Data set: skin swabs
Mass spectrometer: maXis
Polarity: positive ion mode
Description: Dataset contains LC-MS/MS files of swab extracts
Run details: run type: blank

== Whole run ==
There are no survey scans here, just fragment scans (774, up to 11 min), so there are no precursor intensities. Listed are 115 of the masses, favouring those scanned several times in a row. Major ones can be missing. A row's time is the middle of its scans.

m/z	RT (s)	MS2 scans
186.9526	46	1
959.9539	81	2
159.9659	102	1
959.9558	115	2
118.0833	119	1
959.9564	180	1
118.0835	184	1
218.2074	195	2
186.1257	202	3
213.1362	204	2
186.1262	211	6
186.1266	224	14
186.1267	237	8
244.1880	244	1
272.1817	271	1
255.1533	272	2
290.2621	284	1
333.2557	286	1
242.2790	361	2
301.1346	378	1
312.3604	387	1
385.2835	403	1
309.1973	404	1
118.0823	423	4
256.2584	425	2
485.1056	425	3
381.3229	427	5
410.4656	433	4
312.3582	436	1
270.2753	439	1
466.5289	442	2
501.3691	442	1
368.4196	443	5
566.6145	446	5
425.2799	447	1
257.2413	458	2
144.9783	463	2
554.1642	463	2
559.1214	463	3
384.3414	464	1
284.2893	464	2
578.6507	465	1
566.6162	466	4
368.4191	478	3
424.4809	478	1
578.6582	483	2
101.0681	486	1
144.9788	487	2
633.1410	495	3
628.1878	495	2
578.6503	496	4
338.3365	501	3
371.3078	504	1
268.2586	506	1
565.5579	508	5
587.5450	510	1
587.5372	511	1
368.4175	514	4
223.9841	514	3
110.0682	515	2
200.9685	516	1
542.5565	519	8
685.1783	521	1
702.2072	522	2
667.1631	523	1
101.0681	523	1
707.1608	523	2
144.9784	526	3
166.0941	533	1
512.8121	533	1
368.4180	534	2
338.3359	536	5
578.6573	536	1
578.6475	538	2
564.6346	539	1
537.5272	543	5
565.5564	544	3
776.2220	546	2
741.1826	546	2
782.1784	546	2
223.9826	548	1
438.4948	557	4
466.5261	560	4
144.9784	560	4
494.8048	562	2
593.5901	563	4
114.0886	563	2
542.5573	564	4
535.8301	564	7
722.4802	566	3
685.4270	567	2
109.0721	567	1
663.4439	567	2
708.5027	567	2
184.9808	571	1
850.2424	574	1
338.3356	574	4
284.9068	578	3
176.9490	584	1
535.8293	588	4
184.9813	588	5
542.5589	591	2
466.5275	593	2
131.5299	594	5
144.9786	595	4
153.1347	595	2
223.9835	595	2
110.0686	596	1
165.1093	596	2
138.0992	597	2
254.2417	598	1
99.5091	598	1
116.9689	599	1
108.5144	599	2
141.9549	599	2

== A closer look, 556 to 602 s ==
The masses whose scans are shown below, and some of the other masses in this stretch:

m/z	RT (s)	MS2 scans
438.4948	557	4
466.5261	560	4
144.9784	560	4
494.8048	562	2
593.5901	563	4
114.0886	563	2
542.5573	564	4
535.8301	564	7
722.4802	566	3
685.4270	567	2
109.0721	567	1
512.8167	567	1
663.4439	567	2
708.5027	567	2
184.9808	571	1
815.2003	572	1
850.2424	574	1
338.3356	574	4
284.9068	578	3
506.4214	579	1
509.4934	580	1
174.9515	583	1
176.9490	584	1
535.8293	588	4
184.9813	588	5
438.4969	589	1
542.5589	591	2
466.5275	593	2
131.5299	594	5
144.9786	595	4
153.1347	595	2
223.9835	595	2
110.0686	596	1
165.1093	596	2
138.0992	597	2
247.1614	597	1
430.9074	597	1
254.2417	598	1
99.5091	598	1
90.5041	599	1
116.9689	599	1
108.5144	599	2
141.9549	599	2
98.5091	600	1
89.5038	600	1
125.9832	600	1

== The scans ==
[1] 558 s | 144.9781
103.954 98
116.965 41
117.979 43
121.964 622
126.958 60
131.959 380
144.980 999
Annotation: Likely inorganic or metal-containing ion. (p = 0.80)

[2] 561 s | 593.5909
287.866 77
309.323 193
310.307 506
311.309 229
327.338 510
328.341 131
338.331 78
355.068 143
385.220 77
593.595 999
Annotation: Tentative composition C38H77N2O2+. A better scan would help confirm this. (p = 0.70).
Ranked candidates for C38H76N2O2 [M+H]+: 0.27 CCCCCCCCCCCCCCCCCC(=O)NCCNC(=O)CCCCCCCCCCCCCCCCC; 0.04 CC(C)CCCCCCCCCCCCCCC(=O)NCCNC(=O)CCCCCCCCCCCCCCC(C)C; 0.69 none of these
Annotated peaks: 593.595 precursor; 327.338 C20H43N2O+; 310.307 C20H40NO+; 309.323 C20H41N2+

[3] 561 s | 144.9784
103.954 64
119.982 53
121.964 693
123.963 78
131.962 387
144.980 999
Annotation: Likely inorganic or metal-containing ion. A better scan would help confirm this. (p = 0.78)

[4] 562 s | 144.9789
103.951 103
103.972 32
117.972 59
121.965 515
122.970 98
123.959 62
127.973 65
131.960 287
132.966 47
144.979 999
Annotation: Likely inorganic or metal-containing ion. (p = 0.80)

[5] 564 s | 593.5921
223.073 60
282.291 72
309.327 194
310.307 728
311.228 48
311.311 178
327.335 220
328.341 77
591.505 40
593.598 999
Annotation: Tentatively CCCCCCCCCCCCCCCCCC(=O)NCCNC(=O)CCCCCCCCCCCCCCCCC or a related isomer (C38H76N2O2, [M+H]+). A better scan would help confirm this. (p = 0.54).
Annotated peaks: 593.598 precursor; 327.335 C20H43N2O+; 310.307 C20H40NO+; 309.327 C20H41N2+

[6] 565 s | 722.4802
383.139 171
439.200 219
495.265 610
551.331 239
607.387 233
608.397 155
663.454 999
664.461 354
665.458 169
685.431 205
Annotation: Tentative composition C44H69NO5P+. (p = 0.58).
Annotated peaks: 663.454 C42H64O4P+ loss of C2H5NO; 607.387 C38H56O4P+ loss of C6H13NO; 551.331 C34H48O4P+ loss of C10H21NO; 495.265 C30H40O4P+; 439.200 C26H32O4P+

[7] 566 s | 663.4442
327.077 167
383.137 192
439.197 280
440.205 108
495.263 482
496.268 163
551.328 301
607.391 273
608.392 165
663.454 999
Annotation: Likely Tris(2,4-di-tert-butylphenyl)phosphate, CC(C)(C)c1ccc(OP(=O)(Oc2ccc(C(C)(C)C)cc2C(C)(C)C)Oc2ccc(C(C)(C)C)cc2C(C)(C)C)c(C(C)(C)C)c1 (C42H63O4P, [M+H]+). (p = 0.81). Class: Organic phosphoric acids and derivatives.
Ranked candidates for C42H63O4P [M+H]+: 0.81 Tris(2,4-di-tert-butylphenyl)phosphate, CC(C)(C)c1ccc(OP(=O)(Oc2ccc(C(C)(C)C)cc2C(C)(C)C)Oc2ccc(C(C)(C)C)cc2C(C)(C)C)c(C(C)(C)C)c1; 0.19 none of these
Annotated peaks: 663.454 precursor; 607.391 C38H56O4P+ loss of C4H8; 551.328 C34H48O4P+ loss of C8H16; 495.263 C30H40O4P+ loss of C12H24; 383.137 C22H24O4P+

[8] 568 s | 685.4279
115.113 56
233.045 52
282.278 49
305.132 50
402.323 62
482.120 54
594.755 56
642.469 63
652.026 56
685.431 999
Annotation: Appears at about the same time as scan 7, and the two masses fit one molecule, C42H63O4P, as [M+H]+ there and [M+Na]+ here. So this ion is probably C42H63NaO4P+.

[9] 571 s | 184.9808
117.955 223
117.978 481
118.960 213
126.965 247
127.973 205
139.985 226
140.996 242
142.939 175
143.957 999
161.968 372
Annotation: Likely inorganic or metal-containing ion. (p = 0.80)

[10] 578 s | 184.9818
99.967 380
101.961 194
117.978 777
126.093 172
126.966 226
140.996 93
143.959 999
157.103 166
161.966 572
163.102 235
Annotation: Likely inorganic or metal-containing ion. (p = 0.80)

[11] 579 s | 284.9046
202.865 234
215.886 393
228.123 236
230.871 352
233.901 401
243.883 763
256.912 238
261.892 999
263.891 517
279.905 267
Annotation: Likely inorganic or metal-containing ion. A better scan would help confirm this. (p = 0.72)

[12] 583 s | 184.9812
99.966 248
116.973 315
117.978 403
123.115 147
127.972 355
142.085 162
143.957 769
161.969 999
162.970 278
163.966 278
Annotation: Likely inorganic or metal-containing ion. (p = 0.80)

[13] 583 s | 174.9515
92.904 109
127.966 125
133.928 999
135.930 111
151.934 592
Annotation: Likely inorganic or metal-containing ion. A better scan would help confirm this. (p = 0.68)

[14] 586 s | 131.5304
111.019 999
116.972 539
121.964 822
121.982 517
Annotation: Likely inorganic or metal-containing ion. A better scan would help confirm this. (p = 0.69)

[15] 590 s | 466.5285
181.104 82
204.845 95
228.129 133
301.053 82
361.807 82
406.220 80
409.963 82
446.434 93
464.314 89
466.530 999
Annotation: Tentative composition C32H68N+. A better scan would help confirm this.

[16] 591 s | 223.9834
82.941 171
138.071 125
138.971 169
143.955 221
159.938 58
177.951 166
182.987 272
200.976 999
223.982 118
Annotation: Likely inorganic or metal-containing ion. A better scan would help confirm this. (p = 0.77)

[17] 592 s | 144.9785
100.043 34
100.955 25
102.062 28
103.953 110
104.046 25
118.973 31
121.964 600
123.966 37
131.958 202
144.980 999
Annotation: Likely inorganic or metal-containing ion. (p = 0.80)

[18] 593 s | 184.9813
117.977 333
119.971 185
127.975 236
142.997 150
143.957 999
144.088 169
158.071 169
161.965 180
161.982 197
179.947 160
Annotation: Likely inorganic or metal-containing ion. A better scan would help confirm this. (p = 0.75)

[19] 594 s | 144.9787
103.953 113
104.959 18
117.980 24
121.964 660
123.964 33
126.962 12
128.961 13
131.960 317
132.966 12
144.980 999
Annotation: Likely inorganic or metal-containing ion. (p = 0.80)

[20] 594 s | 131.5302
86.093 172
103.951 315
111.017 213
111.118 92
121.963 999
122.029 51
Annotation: Likely inorganic or metal-containing ion. A better scan would help confirm this. (p = 0.54)

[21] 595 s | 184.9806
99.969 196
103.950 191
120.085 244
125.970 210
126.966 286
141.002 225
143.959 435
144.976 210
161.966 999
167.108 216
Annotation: Likely inorganic or metal-containing ion. A better scan would help confirm this. (p = 0.72)

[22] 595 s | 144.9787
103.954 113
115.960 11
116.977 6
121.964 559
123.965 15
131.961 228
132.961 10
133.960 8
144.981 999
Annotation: Likely inorganic or metal-containing ion. (p = 0.80)

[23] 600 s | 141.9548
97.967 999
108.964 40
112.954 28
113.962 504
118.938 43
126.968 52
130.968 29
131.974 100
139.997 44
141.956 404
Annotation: Likely inorganic or metal-containing ion. (p = 0.80)

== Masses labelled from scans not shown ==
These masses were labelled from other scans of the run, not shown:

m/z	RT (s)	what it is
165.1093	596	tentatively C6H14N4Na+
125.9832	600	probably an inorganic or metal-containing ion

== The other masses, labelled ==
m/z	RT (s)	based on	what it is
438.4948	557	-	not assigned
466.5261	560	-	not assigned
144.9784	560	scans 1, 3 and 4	probably an inorganic or metal-containing ion
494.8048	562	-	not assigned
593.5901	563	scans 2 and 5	tentatively CCCCCCCCCCCCCCCCCC(=O)NCCNC(=O)CCCCCCCCCCCCCCCCC or an isomer, C38H76N2O2 [M+H]+, usually a lab contaminant
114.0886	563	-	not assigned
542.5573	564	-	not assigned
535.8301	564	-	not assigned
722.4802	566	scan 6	tentatively C44H69NO5P+
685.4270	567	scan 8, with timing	probably [M+Na]+ of the molecule that gives 663.4439 (likely Tris(2,4-di-tert-butylphenyl)phosphate), usually a lab contaminant
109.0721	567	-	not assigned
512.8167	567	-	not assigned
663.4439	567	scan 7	likely Tris(2,4-di-tert-butylphenyl)phosphate, C42H63O4P [M+H]+, usually a lab contaminant
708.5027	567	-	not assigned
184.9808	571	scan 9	probably an inorganic or metal-containing ion
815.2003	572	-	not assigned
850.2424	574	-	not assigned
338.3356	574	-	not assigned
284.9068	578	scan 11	probably an inorganic or metal-containing ion
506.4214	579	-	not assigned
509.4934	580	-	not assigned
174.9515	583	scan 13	probably an inorganic or metal-containing ion
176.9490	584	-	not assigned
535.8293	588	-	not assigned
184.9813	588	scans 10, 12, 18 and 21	probably an inorganic or metal-containing ion
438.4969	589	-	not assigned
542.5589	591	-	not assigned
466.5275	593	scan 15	tentatively C32H68N+
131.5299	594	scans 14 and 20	probably an inorganic or metal-containing ion
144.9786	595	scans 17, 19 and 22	probably an inorganic or metal-containing ion
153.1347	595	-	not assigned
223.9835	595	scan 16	probably an inorganic or metal-containing ion
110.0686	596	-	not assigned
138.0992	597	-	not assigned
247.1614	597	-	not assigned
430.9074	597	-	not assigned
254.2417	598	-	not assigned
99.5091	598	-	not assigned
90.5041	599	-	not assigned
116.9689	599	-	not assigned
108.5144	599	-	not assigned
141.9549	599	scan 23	probably an inorganic or metal-containing ion
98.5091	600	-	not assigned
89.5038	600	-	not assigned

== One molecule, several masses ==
- At 567 s, 2 masses probably come from one molecule, likely Tris(2,4-di-tert-butylphenyl)phosphate (C42H63O4P), usually a lab contaminant: 663.4439 [M+H]+ and 685.4270 [M+Na]+.